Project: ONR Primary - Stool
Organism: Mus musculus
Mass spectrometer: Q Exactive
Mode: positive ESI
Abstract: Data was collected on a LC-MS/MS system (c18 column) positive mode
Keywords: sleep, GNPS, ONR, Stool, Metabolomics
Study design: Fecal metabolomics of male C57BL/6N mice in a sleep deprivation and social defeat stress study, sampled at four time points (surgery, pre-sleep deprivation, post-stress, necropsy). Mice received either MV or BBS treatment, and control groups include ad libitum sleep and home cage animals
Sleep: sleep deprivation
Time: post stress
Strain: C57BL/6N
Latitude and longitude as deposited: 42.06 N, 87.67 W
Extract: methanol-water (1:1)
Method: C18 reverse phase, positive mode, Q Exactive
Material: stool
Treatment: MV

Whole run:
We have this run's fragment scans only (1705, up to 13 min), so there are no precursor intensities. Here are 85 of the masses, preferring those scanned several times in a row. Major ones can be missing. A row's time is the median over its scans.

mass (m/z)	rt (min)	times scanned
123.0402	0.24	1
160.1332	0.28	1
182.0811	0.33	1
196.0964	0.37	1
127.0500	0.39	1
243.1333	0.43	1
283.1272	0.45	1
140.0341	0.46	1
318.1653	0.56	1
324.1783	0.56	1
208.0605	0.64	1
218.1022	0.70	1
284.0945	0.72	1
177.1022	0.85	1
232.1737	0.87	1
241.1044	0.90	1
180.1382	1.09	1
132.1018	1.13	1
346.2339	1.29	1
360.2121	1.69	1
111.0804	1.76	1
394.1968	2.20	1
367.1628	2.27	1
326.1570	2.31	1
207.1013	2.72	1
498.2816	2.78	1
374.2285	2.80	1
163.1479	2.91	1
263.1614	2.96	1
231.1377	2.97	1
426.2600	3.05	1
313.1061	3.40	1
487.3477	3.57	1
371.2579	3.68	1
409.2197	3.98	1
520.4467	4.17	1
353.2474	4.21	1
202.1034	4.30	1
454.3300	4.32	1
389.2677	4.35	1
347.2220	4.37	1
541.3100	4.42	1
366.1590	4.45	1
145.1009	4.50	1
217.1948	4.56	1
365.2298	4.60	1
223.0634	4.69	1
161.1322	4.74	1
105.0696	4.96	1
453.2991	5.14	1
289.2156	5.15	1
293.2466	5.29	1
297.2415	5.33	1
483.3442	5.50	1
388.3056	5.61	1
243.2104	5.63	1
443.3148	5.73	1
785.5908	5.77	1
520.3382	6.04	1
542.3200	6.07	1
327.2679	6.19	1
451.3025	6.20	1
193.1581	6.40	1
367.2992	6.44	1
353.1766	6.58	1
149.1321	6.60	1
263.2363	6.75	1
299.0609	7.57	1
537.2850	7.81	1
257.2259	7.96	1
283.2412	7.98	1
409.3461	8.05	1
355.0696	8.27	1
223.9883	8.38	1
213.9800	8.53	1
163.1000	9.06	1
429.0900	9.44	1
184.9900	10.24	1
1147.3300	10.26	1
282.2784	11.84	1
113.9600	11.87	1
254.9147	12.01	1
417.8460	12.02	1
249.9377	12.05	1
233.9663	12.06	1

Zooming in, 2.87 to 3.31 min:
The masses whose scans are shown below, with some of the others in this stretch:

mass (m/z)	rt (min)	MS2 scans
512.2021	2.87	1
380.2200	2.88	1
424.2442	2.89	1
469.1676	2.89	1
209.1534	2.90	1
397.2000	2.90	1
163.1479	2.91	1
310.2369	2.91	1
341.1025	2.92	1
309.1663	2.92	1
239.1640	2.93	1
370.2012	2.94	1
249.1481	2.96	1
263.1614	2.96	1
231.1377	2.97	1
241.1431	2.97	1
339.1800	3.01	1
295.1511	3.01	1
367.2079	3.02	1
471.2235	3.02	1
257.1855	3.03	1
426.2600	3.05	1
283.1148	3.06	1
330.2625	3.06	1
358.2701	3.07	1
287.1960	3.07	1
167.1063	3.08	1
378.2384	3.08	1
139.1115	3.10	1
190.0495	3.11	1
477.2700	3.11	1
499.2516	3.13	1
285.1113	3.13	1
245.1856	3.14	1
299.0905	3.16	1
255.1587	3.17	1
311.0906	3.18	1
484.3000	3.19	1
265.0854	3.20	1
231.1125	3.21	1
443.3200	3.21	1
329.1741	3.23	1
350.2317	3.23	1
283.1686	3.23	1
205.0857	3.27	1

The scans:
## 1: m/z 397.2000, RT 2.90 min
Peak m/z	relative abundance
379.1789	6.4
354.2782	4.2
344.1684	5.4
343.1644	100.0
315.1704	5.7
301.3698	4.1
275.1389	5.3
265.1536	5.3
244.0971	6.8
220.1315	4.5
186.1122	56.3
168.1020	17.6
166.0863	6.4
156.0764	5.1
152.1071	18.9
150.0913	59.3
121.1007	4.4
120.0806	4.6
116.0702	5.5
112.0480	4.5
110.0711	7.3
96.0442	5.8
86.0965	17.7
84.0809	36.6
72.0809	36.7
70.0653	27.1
Fragments with one fitting formula: 152.1071 C9H14NO+, 150.0913 C9H12NO+, 84.0809 C5H10N+, 72.0809 C4H10N+, 70.0653 C4H8N+. Often a marker: 84.0809 (lysine or pipecolate immonium), 70.0653 (proline immonium); isomers are possible.

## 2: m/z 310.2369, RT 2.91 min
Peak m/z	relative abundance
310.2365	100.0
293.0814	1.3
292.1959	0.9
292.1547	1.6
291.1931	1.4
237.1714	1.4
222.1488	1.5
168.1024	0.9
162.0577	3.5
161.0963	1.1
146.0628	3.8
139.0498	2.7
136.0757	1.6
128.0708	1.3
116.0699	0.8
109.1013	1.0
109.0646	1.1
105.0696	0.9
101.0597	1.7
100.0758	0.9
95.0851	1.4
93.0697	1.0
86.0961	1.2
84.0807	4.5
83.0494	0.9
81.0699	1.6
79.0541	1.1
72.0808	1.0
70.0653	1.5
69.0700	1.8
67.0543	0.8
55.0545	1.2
Assigned ions: 222.1488 C13H20NO2+, 136.0757 C8H10NO+, 101.0597 C5H9O2+, 84.0807 C5H10N+, 81.0699 C6H9+, 69.0700 C5H9+. The ion is C18H32NO3+. Confidence 0.96.

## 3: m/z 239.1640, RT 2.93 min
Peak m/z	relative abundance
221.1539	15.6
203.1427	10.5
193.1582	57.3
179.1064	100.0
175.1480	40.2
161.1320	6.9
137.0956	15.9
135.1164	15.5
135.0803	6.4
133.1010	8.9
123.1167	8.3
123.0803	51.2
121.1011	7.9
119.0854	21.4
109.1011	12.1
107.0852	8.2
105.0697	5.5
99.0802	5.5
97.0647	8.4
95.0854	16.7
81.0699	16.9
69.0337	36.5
Fragment formulas: 193.1582 C13H21O+, 179.1064 C11H15O2+. C14H23O3+; most likely C14H22O3 as [M+H]+. No structure assigned. Confidence 0.94.

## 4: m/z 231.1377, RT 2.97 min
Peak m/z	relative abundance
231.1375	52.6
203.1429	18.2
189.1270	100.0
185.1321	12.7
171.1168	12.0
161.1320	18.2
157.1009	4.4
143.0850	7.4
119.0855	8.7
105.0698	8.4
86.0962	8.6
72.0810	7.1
Peaks explained: 203.1429 C14H19O+, 189.1270 C13H17O+, 185.1321 C14H17+, 171.1168 C13H15+, 161.1320 C12H17+, 119.0855 C9H11+. The ion is C15H19O2+. Confidence 1.00.

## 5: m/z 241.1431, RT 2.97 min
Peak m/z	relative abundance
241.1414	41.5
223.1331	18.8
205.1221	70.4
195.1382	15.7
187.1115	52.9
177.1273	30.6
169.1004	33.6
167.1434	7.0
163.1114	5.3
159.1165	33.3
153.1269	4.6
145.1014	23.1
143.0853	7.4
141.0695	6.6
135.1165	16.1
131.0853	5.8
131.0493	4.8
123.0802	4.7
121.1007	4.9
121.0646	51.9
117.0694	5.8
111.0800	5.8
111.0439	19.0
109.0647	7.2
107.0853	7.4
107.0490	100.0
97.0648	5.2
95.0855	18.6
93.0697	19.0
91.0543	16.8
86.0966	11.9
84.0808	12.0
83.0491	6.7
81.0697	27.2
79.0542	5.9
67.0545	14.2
Assigned product ions: 205.1221 C13H17O2+, 107.0490 C7H7O+. Level 4: C13H20O4 | [M+H]+.

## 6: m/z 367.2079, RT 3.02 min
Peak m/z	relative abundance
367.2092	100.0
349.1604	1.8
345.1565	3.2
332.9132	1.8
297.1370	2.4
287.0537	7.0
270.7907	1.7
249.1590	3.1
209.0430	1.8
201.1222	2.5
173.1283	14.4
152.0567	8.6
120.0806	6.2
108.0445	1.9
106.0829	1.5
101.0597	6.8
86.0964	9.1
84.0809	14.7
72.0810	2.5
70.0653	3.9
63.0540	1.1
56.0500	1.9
Formula candidates: C16H27N6O4+ 0.11. Fragments with one fitting formula: 173.1283 C8H17N2O2+, 120.0806 C8H10N+, 101.0597 C5H9O2+, 86.0964 C5H12N+, 84.0809 C5H10N+. Often a marker: 120.0806 (phenylalanine immonium), 86.0964 (leucine or isoleucine immonium), 84.0809 (lysine or pipecolate immonium); isomers are possible.

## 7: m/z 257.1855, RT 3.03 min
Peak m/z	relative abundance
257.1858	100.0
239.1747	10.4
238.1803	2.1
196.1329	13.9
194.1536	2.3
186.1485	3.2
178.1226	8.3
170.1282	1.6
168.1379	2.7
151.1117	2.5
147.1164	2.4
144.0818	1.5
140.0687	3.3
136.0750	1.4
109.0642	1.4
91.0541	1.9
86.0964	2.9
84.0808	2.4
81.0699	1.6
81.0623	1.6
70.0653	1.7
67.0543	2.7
Peaks explained: 239.1747 C13H23N2O2+, 196.1329 C11H18NO2+. The ion is C13H25N2O3+. Confidence 0.99.

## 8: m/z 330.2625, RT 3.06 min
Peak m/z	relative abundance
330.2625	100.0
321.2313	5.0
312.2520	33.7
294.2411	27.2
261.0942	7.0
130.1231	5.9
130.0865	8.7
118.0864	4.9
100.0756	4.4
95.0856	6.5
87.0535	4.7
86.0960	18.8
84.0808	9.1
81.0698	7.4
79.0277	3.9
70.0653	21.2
Peaks explained: 312.2520 C18H34NO3+, 130.0865 C6H12NO2+, 86.0960 C5H12N+, 84.0808 C5H10N+, 81.0698 C6H9+, 70.0653 C4H8N+. Tentative composition C18H36NO4+. Confidence 0.79.

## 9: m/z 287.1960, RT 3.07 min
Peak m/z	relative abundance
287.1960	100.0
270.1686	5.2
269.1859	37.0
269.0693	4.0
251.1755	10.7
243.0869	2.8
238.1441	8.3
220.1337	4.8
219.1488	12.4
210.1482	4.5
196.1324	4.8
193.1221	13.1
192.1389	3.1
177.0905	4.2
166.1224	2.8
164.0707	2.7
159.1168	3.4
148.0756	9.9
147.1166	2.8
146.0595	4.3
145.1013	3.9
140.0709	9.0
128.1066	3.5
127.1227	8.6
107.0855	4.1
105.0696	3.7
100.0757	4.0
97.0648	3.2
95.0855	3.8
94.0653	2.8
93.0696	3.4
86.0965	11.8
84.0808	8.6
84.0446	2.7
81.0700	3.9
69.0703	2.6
C14H27N2O4+; most likely C14H26N2O4 as [M+H]+. No structure assigned. Confidence 0.74.
Candidates for C14H26N2O4 [M+H]+, with the chance of each:
- CC(=O)NCCCCCNC(=O)CCCCCC(=O)O (in silico): 0.10
- 6-(6-acetamidohexanoylamino)hexanoic acid, CC(=O)NCCCCCC(=O)NCCCCCC(=O)O: 0.04
- none of these: 0.86

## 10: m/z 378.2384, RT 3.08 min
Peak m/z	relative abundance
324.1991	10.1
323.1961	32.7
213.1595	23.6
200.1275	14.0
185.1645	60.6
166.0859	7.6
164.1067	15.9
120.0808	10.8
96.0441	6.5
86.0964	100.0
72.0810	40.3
Fragments: 323.1961 C17H27N2O4+, 185.1645 C10H21N2O+, 86.0964 C5H12N+, 72.0810 C4H10N+. C20H32N3O4+; most likely C20H31N3O4 as [M+H]+. No structure assigned. Confidence 0.96. Class: Polypeptides.
Candidates for C20H31N3O4 [M+H]+, with the chance of each:
- Ile-Val-Phe, CCC(C)C(N)C(=O)NC(C(=O)NC(Cc1ccccc1)C(=O)O)C(C)C: 0.44
- Leu-Val-Phe, CC(C)CC(N)C(=O)NC(C(=O)NC(Cc1ccccc1)C(=O)O)C(C)C: 0.04
- Val-Ile-Phe, CCC(C)C(NC(=O)C(N)C(C)C)C(=O)NC(Cc1ccccc1)C(=O)O: 0.03
- none of these: 0.49

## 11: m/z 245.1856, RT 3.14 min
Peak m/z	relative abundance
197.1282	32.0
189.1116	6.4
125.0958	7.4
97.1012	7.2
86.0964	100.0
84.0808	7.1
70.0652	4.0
Assigned product ions: 197.1282 C10H17N2O2+, 125.0958 C8H13O+, 86.0964 C5H12N+. C12H25N2O3+; most likely C12H24N2O3 as [M+H]+. No structure assigned. Confidence 0.95. Class: Carboxylic acids and derivatives.
Candidates for C12H24N2O3 [M+H]+, with the chance of each:
- Leucylleucine, CC(C)CC(N)C(=O)NC(CC(C)C)C(=O)O: 0.17
- H-Leu-Ile-OH, CCC(C)C(NC(=O)C(N)CC(C)C)C(=O)O: 0.06
- Isoleucylisoleucine, CCC(C)C(N)C(=O)NC(C(=O)O)C(C)CC: 0.03
- none of these: 0.74

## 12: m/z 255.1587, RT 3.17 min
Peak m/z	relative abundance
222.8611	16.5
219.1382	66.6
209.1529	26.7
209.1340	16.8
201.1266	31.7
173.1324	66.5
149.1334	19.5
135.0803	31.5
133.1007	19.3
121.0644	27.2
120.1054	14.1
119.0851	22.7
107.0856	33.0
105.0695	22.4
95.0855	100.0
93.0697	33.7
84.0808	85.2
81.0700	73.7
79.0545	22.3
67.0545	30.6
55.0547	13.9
Mass differences fit 2 H2O to 219.1382, CH2O2 to 209.1529, 3 H2O to 201.1266. Fragments with one fitting formula: 107.0856 C8H11+, 95.0855 C7H11+, 93.0697 C7H9+, 84.0808 C5H10N+, 81.0700 C6H9+. Often a marker: 84.0808 (lysine or pipecolate immonium); isomers are possible.

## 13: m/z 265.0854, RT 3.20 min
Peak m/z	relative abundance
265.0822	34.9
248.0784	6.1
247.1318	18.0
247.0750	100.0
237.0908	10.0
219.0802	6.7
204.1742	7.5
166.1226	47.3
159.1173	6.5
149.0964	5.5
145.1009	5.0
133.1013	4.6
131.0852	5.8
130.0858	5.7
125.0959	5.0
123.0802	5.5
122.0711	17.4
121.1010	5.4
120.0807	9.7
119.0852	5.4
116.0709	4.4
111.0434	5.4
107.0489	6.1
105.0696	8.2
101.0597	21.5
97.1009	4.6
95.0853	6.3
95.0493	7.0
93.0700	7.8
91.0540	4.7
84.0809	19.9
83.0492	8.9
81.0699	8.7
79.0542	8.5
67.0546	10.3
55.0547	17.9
Mass differences fit H2O to 247.0750. Fragments with one fitting formula: 122.0711 C6H8N3+, 101.0597 C5H9O2+, 84.0809 C5H10N+, 67.0546 C5H7+, 55.0547 C4H7+. Often a marker: 84.0809 (lysine or pipecolate immonium); isomers are possible.

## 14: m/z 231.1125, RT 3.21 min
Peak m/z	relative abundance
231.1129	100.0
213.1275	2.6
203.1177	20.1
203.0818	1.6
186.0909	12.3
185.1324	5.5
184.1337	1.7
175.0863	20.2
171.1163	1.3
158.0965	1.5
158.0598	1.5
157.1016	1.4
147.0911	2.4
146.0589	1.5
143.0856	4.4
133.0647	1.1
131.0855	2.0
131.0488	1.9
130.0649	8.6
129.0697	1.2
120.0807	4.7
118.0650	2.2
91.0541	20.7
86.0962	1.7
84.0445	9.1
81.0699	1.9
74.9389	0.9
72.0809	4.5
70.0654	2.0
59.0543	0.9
The ion is C13H15N2O2+. Confidence 0.99.
Candidates, with the chance of each:
- 3-benzyl-6-(2-hydroxyethyl)piperazine-2,5-dione, O=C1NC(Cc2ccccc2)C(=O)NC1CCO as [M+H-H2O]+: 0.12
- O=C1NC2CCC(=O)N2C1Cc1ccccc1 as [M+H]+: 0.06
- none of these: 0.82

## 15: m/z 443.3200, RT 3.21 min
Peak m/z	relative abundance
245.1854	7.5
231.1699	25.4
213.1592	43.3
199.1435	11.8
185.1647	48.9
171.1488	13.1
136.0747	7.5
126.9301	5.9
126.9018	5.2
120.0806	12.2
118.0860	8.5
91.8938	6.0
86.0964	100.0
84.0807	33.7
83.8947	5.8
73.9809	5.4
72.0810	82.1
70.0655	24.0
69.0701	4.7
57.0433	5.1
Peaks explained: 86.0964 C5H12N+, 72.0810 C4H10N+. C22H43N4O5+; most likely C22H42N4O5 as [M+H]+. No structure assigned. Confidence 0.97. Class: Polypeptides.

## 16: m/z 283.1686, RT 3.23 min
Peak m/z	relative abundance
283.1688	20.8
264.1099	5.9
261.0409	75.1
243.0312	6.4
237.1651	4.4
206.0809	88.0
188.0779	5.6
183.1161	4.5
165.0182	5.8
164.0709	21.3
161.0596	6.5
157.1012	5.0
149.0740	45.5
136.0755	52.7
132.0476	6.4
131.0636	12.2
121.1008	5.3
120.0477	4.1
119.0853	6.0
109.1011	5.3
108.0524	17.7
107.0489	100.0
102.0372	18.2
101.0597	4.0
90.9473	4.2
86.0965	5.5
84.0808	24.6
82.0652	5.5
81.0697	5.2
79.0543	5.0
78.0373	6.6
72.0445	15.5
Fragments with one fitting formula: 119.0853 C9H11+, 107.0489 C7H7O+, 86.0965 C5H12N+, 84.0808 C5H10N+, 72.0445 C3H6NO+. Often a marker: 84.0808 (lysine or pipecolate immonium); isomers are possible.

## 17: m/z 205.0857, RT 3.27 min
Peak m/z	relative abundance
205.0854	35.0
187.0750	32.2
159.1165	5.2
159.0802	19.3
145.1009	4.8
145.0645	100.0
Peaks explained: 187.0750 C12H11O2+, 159.0802 C11H11O+, 145.0645 C10H9O+. Level 3: related to the [M+H]+ ion of 7,8-dihydroxy-3,5,7-trimethyl-8H-isochromen-6-one, CC1=CC2=C(C)C(=O)C(C)(O)C(O)C2=CO1, with -H2O (-18.0106 Da). (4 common, 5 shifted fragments) Ion formula C12H13O3+. The link is tentative.

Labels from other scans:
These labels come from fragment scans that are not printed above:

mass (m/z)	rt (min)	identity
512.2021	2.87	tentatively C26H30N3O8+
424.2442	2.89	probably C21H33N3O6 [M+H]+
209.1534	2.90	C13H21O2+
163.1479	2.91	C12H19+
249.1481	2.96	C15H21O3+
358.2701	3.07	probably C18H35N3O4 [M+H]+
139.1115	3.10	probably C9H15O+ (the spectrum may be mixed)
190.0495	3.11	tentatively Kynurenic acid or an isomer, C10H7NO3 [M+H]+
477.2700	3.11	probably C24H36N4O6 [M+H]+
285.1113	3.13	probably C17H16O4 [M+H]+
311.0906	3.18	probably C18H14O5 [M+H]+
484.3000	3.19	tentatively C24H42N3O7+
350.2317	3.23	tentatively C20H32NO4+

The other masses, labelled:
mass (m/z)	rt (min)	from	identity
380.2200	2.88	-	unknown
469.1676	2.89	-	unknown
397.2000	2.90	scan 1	unknown
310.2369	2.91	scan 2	C18H32NO3+
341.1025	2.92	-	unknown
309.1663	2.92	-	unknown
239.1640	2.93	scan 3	probably C14H22O3 [M+H]+
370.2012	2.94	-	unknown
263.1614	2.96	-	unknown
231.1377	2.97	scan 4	C15H19O2+
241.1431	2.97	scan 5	probably C13H20O4 [M+H]+
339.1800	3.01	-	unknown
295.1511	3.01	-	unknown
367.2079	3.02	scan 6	unknown
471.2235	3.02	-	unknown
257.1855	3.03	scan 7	C13H25N2O3+
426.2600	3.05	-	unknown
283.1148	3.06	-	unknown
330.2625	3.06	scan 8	tentatively C18H36NO4+
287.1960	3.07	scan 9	probably C14H26N2O4 [M+H]+
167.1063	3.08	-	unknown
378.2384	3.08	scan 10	probably C20H31N3O4 [M+H]+
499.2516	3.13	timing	probably [M+Na]+ of the molecule that gives 477.2700 (C24H36N4O6)
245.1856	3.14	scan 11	probably C12H24N2O3 [M+H]+
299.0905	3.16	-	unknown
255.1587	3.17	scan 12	unknown
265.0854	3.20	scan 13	unknown
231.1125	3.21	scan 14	C13H15N2O2+
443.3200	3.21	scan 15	probably C22H42N4O5 [M+H]+
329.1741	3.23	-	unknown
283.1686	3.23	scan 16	unknown
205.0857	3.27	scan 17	C12H13O3+

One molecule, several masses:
- At 3.11 min, 2 masses probably come from one molecule, C24H36N4O6: 477.2700 [M+H]+ and 499.2516 [M+Na]+.